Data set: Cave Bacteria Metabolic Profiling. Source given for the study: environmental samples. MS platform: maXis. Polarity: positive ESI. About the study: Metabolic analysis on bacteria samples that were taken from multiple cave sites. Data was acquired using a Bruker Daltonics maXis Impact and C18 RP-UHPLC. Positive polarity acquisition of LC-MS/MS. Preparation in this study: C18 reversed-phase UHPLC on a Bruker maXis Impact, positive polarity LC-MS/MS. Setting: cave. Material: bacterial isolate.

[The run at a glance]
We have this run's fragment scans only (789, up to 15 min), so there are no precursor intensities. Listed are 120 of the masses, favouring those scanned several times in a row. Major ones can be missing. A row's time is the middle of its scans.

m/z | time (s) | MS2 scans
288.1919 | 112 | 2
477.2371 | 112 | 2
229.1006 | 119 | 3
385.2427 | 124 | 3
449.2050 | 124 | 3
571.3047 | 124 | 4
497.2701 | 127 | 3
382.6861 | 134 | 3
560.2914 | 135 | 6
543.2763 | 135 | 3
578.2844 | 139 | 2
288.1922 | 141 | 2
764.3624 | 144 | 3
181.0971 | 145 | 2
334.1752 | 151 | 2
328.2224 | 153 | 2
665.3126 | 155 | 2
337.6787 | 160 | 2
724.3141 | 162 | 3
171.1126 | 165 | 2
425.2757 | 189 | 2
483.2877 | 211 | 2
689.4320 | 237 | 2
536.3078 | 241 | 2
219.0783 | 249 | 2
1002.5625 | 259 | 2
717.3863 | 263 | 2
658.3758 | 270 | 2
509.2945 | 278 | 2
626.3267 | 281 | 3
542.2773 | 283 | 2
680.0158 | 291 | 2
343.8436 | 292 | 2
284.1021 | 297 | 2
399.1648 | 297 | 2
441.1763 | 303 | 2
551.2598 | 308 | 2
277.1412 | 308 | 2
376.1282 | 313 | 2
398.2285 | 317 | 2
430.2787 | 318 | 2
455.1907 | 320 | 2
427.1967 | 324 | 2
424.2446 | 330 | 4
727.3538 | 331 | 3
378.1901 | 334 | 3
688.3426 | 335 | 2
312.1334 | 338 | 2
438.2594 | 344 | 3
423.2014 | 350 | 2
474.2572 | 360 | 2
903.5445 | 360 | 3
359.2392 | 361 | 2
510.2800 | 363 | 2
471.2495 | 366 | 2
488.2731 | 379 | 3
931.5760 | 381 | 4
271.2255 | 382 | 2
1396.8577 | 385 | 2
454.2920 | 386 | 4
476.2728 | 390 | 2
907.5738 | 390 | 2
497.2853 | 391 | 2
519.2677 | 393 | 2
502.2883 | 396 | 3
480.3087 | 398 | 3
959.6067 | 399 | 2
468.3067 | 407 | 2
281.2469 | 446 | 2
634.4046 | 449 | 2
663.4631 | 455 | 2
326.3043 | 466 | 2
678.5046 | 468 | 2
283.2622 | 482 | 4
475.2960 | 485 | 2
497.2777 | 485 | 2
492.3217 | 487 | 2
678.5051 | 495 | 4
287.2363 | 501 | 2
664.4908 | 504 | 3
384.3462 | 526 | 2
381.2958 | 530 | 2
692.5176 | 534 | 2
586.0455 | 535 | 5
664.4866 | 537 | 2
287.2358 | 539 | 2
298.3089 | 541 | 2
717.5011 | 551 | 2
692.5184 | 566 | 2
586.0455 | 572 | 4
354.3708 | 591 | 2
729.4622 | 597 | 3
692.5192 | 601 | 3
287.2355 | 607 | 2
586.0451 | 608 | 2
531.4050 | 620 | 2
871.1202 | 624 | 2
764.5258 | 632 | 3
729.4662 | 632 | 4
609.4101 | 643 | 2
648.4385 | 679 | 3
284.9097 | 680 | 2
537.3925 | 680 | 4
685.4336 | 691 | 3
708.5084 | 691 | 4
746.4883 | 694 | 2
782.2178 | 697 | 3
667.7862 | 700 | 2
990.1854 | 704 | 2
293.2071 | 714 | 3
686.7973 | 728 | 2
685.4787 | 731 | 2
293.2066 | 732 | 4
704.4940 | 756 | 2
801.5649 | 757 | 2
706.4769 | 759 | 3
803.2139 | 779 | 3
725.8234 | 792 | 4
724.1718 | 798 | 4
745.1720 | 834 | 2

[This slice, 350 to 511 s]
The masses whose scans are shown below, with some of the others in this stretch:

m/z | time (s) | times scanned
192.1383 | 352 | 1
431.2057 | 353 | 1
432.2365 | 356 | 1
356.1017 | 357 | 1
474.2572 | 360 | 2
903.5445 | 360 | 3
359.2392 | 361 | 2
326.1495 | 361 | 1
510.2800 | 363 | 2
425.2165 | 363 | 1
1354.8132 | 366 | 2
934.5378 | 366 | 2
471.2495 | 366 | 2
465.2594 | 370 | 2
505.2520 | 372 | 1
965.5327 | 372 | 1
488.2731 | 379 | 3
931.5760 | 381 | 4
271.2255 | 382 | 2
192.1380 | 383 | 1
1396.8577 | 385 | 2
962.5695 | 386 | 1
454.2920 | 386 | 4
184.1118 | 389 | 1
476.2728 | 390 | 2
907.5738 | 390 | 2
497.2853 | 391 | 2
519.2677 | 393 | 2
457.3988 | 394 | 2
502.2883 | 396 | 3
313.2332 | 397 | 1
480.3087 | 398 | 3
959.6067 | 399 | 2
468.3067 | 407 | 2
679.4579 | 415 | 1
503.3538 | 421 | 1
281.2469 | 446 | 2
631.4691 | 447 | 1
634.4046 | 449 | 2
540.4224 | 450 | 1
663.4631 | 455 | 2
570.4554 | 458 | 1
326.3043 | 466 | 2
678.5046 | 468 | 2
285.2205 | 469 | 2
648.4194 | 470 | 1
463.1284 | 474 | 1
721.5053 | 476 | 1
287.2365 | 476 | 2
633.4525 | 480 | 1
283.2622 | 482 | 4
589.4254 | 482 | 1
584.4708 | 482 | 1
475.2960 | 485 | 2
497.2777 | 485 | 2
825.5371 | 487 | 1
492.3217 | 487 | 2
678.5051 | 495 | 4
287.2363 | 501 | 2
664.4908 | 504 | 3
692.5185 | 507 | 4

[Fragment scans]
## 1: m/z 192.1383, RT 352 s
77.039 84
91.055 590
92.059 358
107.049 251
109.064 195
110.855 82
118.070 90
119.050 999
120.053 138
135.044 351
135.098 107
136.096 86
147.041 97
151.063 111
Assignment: The ion is C12H18NO+.
Fragment ions:
77.039 C6H5+
91.055 C7H7+
107.049 C7H7O+ (C5H11N lost)
109.064 C7H9O+ (C5H9N lost)
119.050 C8H7O+ (C4H11N lost)

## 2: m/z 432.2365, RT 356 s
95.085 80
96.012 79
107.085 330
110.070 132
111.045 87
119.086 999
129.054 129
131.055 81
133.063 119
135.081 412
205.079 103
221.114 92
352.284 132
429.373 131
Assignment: The ion is C24H34NO6+.
Fragment ions:
95.085 C7H11+
107.085 C8H11+
111.045 C6H7O2+
119.086 C9H11+
129.054 C6H9O3+
133.063 C9H9O+
135.081 C9H11O+

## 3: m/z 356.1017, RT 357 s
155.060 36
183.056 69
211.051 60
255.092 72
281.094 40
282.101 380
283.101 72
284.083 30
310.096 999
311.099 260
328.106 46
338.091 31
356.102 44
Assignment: Likely formula C21H13N3O3 ([M+H]+, ion C21H14N3O3+).
Chance of each structure for C21H13N3O3 [M+H]+:
43% Pityriacitrin B, O=C(O)c1cc2c([nH]c3ccccc32)c(C(=O)c2c[nH]c3ccccc23)n1
10% O=C(O)c1cc2c([nH]c3ccccc32)c(=O)c(-c2c[nH]c3ccccc23)n1
47% not listed
Fragment ions:
183.056 C11H7N2O+
211.051 C12H7N2O2+
255.092 C18H11N2+
282.101 C19H12N3+ (C2H2O3 lost)
310.096 C20H12N3O+ (CH2O2 lost)
328.106 C20H14N3O2+ (CO lost)
356.102 C21H14N3O3+ (precursor)

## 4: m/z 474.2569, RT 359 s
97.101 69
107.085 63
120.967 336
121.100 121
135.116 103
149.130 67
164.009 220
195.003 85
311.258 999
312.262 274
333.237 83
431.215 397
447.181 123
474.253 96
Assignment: Likely formula C21H42NO7P ([M+Na]+, ion C21H42NNaO7P+). Likely class: Glycerophospholipids.
Fragment ions:
97.101 C7H13+
120.967 C2H2O4P+
333.237 C19H34NaO3+
431.215 C19H37NaO7P+ (C2H5N lost)

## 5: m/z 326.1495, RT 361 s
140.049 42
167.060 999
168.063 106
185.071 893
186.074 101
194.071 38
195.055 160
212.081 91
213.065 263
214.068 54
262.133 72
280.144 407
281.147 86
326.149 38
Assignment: Likely formula C18H19N3O3 ([M+H]+, ion C18H20N3O3+).
Chance of each structure for C18H19N3O3 [M+H]+:
12% CCC(C)C(NC(=O)c1cc2c(cn1)[nH]c1ccccc12)C(=O)O
9% CCC(C)C(NC(=O)c1nccc2c1[nH]c1ccccc12)C(=O)O (in silico)
5% CC(C)CC(NC(=O)c1cc2c(cn1)[nH]c1ccccc12)C(=O)O
74% not listed
Fragment ions:
140.049 C10H6N+
167.060 C11H7N2+
185.071 C11H9N2O+
195.055 C12H7N2O+
212.081 C12H10N3O+
213.065 C12H9N2O2+
262.133 C17H16N3+ (CH2O2 + H2O lost)
280.144 C17H18N3O+ (CH2O2 lost)
326.149 C18H20N3O3+ (precursor)

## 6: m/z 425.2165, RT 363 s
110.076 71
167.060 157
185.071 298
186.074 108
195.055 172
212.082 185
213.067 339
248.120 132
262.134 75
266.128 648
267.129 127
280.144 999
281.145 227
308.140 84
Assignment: Likely formula C23H28N4O4 ([M+H]+, ion C23H29N4O4+). Likely class: Carboxylic acids and derivatives.
Chance of each structure for C23H28N4O4 [M+H]+:
22% CC(C)CC(NC(=O)c1cc2c(cn1)[nH]c1ccccc12)C(=O)NC(C(=O)O)C(C)C
19% CCC(C)C(NC(=O)c1cc2c(cn1)[nH]c1ccccc12)C(=O)NC(C(=O)O)C(C)C
59% not listed
Fragment ions:
167.060 C11H7N2+
185.071 C11H9N2O+
195.055 C12H7N2O+
212.082 C12H10N3O+
213.067 C12H9N2O2+
248.120 C16H14N3+
262.134 C17H16N3+
266.128 C16H16N3O+
280.144 C17H18N3O+
308.140 C18H18N3O2+

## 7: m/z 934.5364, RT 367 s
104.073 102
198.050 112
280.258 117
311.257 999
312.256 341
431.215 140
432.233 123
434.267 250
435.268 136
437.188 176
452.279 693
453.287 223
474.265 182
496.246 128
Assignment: Small ions: 104.073 C4H10NO2+.

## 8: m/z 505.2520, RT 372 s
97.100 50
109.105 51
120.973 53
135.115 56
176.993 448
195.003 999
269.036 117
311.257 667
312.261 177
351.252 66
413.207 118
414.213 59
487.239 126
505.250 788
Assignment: Lipid LPG 16:1 (C22H43O9P, [M+Na]+); chains and positions are not fixed.
Fragment ions:
97.100 C7H13+
195.003 C3H9NaO6P+
487.239 C22H41NaO8P+ (H2O lost)
505.250 C22H43NaO9P+ (precursor)

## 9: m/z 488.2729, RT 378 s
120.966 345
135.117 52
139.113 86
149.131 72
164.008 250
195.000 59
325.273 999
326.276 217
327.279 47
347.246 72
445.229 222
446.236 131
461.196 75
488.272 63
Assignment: Likely formula C22H44NO7P ([M+Na]+, ion C22H44NNaO7P+). Likely class: Glycerophospholipids.
Fragment ions:
135.117 C10H15+
139.113 C9H15O+
164.008 C2H8NNaO4P+
445.229 C20H39NaO7P+ (C2H5N lost)
488.272 C22H44NNaO7P+ (precursor)

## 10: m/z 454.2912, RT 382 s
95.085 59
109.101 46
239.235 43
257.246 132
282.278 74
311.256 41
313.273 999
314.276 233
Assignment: Fragments are those of a lysophosphatidylethanolamine. Mass fits LPE 16:0, C21H44NO7P, as [M+H]+. Branching and the place of the chain on the backbone are not determined.
Fragment ions:
95.085 C7H11+
109.101 C8H13+
239.235 C16H31O+
257.246 C16H33O2+
282.278 C18H36NO+
311.256 C19H35O3+
313.273 C19H37O3+

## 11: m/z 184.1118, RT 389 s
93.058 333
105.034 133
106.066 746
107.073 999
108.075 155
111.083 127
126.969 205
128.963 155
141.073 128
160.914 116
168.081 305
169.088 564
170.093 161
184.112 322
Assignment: Likely formula C13H13N ([M+H]+, ion C13H14N+).
Chance of each structure for C13H13N [M+H]+:
41% 3-Methyl-N-phenylaniline, Cc1cccc(Nc2ccccc2)c1
9% 4-methyl-N-phenylaniline, Cc1ccc(Nc2ccccc2)cc1
8% 2-methyl-N-phenylaniline, Cc1ccccc1Nc1ccccc1
42% not listed
Fragment ions:
106.066 C7H8N+ (C6H6 lost)
168.081 C12H10N+ (CH4 lost)
184.112 C13H14N+ (precursor)

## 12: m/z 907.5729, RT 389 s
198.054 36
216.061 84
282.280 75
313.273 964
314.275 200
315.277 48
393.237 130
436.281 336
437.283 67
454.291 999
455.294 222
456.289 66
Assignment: Elutes with scan 10, and the two masses fit one molecule, C21H44NO7P, as [M+H]+ there and [2M+H]+ here. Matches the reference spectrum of LPE 16:0: C21H44NO7P, ion [2M+H]+. (lysophosphatidylethanolamine).
Fragment ions:
216.061 C5H15NO6P+
282.280 C18H36NO+
313.273 C19H37O3+

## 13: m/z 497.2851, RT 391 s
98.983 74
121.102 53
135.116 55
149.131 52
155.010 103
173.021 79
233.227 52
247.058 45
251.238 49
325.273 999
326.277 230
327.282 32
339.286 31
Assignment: Likely formula C23H45O9P ([M+H]+, ion C23H46O9P+). Likely class: Glycerophospholipids.
Fragment ions:
98.983 H4O4P+
121.102 C9H13+
135.116 C10H15+
149.131 C11H17+
155.010 C3H8O5P+
233.227 C17H29+
251.238 C17H31O+
325.273 C20H37O3+

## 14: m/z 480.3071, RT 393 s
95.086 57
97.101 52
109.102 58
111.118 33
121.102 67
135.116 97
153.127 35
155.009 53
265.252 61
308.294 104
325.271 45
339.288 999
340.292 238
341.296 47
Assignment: Fragments are those of a lysophosphatidylethanolamine. Mass fits LPE 18:1, C23H46NO7P, as [M+H]+.
Fragment ions:
95.086 C7H11+
97.101 C7H13+
109.102 C8H13+
121.102 C9H13+
135.116 C10H15+
155.009 C3H8O5P+
265.252 C18H33O+
308.294 C20H38NO+
325.271 C20H37O3+
339.288 C21H39O3+

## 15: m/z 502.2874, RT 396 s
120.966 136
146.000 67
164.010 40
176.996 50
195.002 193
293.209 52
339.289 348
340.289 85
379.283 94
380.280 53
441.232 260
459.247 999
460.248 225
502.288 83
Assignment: Elutes with scan 14, and the two masses fit one molecule, C23H46NO7P, as [M+H]+ there and [M+Na]+ here. The ion is then C23H46NNaO7P+.
Fragment ions:
146.000 C4H5NO3P+
195.002 C3H9NaO6P+
379.283 C21H40NaO4+
459.247 C21H41NaO7P+ (C2H5N lost)
502.288 C23H46NNaO7P+ (precursor)

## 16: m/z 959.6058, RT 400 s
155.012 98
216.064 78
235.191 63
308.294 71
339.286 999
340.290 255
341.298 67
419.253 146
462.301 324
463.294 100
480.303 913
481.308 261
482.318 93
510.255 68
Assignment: Appears at about the same time as scan 14, and the two masses fit one molecule, C23H46NO7P, as [M+H]+ there and [2M+H]+ here. So this ion is probably C46H93N2O14P2+.
Fragment ions:
235.191 C12H27O4+
308.294 C20H38NO+
339.286 C21H39O3+

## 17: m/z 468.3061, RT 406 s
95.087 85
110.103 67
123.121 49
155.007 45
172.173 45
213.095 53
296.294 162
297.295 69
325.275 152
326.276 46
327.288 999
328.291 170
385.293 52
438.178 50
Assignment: Lipid: LPE 17:0 (C22H46NO7P, [M+H]+).
Fragment ions:
95.087 C7H11+
296.294 C19H38NO+
325.275 C20H37O3+
327.288 C20H39O3+

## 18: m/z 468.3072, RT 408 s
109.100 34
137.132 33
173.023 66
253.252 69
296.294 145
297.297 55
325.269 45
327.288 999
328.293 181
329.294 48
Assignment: Level 3: LPE 17:0 | C22H46NO7P | [M+H]+. The spectrum gives chain length, not branching or attachment site.
Fragment ions:
253.252 C17H33O+
296.294 C19H38NO+
327.288 C20H39O3+

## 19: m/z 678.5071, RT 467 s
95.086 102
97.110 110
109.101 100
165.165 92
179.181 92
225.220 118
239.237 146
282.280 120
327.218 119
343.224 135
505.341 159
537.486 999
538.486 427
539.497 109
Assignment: [M+H]+ of PE 31:0, C36H72NO8P (rule-based lipid annotation).
Fragment ions:
95.086 C7H11+
109.101 C8H13+
165.165 C12H21+
179.181 C13H23+
225.220 C15H29O+
239.237 C16H31O+
282.280 C18H36NO+
327.218 C18H31O5+
537.486 C34H65O4+
538.486 C33H64NO4+

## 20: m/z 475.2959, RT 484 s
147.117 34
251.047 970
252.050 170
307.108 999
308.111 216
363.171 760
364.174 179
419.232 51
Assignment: Likely formula C28H43O4P ([M+H]+, ion C28H44O4P+). Likely class: Organic phosphoric acids and derivatives.
Fragment ions:
307.108 C16H20O4P+
363.171 C20H28O4P+
419.232 C24H36O4P+ (C4H8 lost)

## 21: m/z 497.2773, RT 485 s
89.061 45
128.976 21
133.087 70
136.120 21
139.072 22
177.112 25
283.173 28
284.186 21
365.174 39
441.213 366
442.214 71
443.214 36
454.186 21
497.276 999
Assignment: Comes out with scan 20, and together they fit one molecule, C28H43O4P, as [M+H]+ there and [M+Na]+ here. Tentatively bis(2,4-ditert-butylphenyl) hydrogen phosphate, CC(C)(C)c1ccc(OP(=O)(O)Oc2ccc(C(C)(C)C)cc2C(C)(C)C)c(C(C)(C)C)c1 (C28H43O4P, [M+Na]+). Likely class: Organic phosphoric acids and derivatives. Another ion of the same compound would help confirm this.
Fragment ions:
441.213 C24H35NaO4P+ (C4H8 lost)
497.276 C28H43NaO4P+ (precursor)

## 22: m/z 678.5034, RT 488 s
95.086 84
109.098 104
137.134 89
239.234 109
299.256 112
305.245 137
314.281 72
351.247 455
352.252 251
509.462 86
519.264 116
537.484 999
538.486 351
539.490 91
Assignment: phosphatidylethanolamine; PE 31:0; C36H72NO8P; [M+H]+.
Fragment ions:
95.086 C7H11+
137.134 C10H17+
299.256 C18H35O3+
305.245 C20H33O2+
509.462 C32H61O4+
537.484 C34H65O4+

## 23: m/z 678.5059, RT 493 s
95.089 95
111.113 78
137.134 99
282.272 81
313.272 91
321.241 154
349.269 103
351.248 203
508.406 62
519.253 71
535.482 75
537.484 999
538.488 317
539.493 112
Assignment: Fragments are those of a phosphatidylethanolamine. Mass fits PE 31:0, C36H72NO8P, as [M+H]+. Only the total of carbons and double bonds is known.
Fragment ions:
137.134 C10H17+
313.272 C19H37O3+
321.241 C20H33O3+
535.482 C31H68O4P+

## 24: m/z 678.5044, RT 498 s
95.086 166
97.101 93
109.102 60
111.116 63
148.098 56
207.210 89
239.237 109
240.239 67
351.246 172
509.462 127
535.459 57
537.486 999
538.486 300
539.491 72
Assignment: PE 31:0, C36H72NO8P, [M+H]+; phosphatidylethanolamine by its class-specific fragments.
Fragment ions:
95.086 C7H11+
97.101 C7H13+
109.102 C8H13+
111.116 C8H15+
148.098 C6H14NO3+
207.210 C15H27+
239.237 C16H31O+
509.462 C32H61O4+
537.486 C34H65O4+
538.486 C33H64NO4+

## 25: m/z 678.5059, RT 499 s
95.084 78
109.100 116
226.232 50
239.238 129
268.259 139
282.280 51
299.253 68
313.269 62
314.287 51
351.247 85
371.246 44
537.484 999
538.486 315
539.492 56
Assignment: Level 3: PE 31:0 | C36H72NO8P | [M+H]+.
Fragment ions:
95.084 C7H11+
109.100 C8H13+
239.238 C16H31O+
282.280 C18H36NO+
314.287 C22H36N+

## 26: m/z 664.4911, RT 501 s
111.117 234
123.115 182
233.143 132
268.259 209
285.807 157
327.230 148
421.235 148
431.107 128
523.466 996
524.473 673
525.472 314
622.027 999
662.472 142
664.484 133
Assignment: Lipid: PE 30:0 (C35H70NO8P, [M+H]+). Sum composition; the individual chains are not resolved.
Fragment ions:
111.117 C8H15+
123.115 C9H15+
421.235 C20H38O7P+
664.484 C35H71NO8P+ (precursor)

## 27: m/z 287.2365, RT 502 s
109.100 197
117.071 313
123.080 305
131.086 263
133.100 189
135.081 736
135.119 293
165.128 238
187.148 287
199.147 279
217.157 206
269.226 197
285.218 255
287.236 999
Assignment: The ion is C20H31O+.
Fragment ions:
109.100 C8H13+
117.071 C9H9+
123.080 C8H11O+
131.086 C10H11+
133.100 C10H13+
135.081 C9H11O+
165.128 C11H17O+
187.148 C14H19+
199.147 C15H19+ (C5H12O lost)
217.157 C15H21O+ (C5H10 lost)
269.226 C20H29+ (H2O lost)
287.236 C20H31O+ (precursor)

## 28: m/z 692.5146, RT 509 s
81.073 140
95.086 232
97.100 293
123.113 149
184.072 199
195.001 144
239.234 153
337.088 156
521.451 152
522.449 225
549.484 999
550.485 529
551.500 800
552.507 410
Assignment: Ion formula probably C37H75NO8P+. A better scan would help confirm this.
Fragment ions:
95.086 C7H11+
97.100 C7H13+
184.072 C5H15NO4P+
521.451 C33H61O4+
522.449 C32H60NO4+
550.485 C34H64NO4+
551.500 C35H67O4+

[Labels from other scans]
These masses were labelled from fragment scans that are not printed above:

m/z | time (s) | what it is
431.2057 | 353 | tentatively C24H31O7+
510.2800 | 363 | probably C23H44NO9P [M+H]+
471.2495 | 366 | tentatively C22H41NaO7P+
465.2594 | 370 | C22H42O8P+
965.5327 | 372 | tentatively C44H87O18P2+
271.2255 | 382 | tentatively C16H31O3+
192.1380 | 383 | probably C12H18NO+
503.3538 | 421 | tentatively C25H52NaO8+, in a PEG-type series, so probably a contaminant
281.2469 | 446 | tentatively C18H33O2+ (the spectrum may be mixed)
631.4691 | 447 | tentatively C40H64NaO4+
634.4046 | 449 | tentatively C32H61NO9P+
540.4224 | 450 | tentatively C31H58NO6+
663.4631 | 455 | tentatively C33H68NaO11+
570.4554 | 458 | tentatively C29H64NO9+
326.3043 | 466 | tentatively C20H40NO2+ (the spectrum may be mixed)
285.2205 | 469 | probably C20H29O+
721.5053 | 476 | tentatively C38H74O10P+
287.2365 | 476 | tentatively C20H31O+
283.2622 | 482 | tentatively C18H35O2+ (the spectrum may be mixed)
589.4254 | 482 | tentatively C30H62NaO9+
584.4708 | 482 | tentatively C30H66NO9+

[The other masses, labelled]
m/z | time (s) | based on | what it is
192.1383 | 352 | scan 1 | C12H18NO+
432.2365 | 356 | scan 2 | C24H34NO6+
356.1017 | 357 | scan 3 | probably C21H13N3O3 [M+H]+
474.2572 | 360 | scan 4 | probably C21H42NO7P [M+Na]+
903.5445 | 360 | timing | probably [2M+H]+ of the molecule that gives 474.2572 (C21H42NO7P)
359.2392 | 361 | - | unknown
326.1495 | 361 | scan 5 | probably C18H19N3O3 [M+H]+
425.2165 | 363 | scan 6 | probably C23H28N4O4 [M+H]+
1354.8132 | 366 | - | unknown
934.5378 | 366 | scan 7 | unknown
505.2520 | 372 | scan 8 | LPG 16:1, C22H43O9P [M+Na]+
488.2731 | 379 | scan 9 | probably C22H44NO7P [M+Na]+
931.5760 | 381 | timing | probably [2M+H]+ of the molecule that gives 488.2731 (C22H44NO7P)
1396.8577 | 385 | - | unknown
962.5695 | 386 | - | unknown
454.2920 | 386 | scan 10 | LPE 16:0, C21H44NO7P [M+H]+
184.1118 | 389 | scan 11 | probably C13H13N [M+H]+
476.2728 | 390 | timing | probably [M+Na]+ of the molecule that gives 454.2920 (LPE 16:0)
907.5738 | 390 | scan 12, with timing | probably [2M+H]+ of the molecule that gives 454.2920 (LPE 16:0)
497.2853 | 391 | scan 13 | probably C23H45O9P [M+H]+
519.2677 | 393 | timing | probably [M+Na]+ of the molecule that gives 497.2853 (C23H45O9P)
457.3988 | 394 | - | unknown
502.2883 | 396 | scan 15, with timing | probably [M+Na]+ of the molecule that gives 480.3087 (LPE 18:1)
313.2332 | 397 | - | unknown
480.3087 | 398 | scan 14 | LPE 18:1, C23H46NO7P [M+H]+
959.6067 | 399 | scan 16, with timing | probably [2M+H]+ of the molecule that gives 480.3087 (LPE 18:1)
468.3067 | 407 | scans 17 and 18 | LPE 17:0, C22H46NO7P [M+H]+
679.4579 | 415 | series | likely an ethoxylated polymer, one of a series with steps of C2H4O
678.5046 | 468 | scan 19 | PE 31:0, C36H72NO8P [M+H]+
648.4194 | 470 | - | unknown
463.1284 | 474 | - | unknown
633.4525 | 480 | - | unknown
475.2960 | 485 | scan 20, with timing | probably [M+H]+ of the molecule that gives 497.2777 (C28H43O4P), usually a lab contaminant
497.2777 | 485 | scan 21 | tentatively bis(2,4-ditert-butylphenyl) hydrogen phosphate, C28H43O4P [M+Na]+, usually a lab contaminant
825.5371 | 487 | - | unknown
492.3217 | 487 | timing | probably [M+NH4]+ of the molecule that gives 497.2777 (C28H43O4P), usually a lab contaminant
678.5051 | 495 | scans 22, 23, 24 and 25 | PE 31:0, C36H72NO8P [M+H]+
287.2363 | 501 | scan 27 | C20H31O+
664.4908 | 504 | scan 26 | PE 30:0, C35H70NO8P [M+H]+
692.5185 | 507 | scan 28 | tentatively C37H75NO8P+

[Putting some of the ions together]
- At 360 s, 2 masses probably come from one molecule, C21H42NO7P: 474.2572 [M+Na]+ and 903.5445 [2M+H]+.
- At 379 s, 2 masses probably come from one molecule, C22H44NO7P: 488.2731 [M+Na]+ and 931.5760 [2M+H]+.
- At 386 s, 3 masses probably come from one molecule, LPE 16:0 (C21H44NO7P): 454.2920 [M+H]+, 476.2728 [M+Na]+ and 907.5738 [2M+H]+.
- At 391 s, 2 masses probably come from one molecule, C23H45O9P: 497.2853 [M+H]+ and 519.2677 [M+Na]+.
- At 398 s, 3 masses probably come from one molecule, LPE 18:1 (C23H46NO7P): 480.3087 [M+H]+, 502.2883 [M+Na]+ and 959.6067 [2M+H]+.
- At 485 s, 3 masses probably come from one molecule, tentatively bis(2,4-ditert-butylphenyl) hydrogen phosphate (C28H43O4P), usually a lab contaminant: 497.2777 [M+Na]+, 475.2960 [M+H]+ and 492.3217 [M+NH4]+.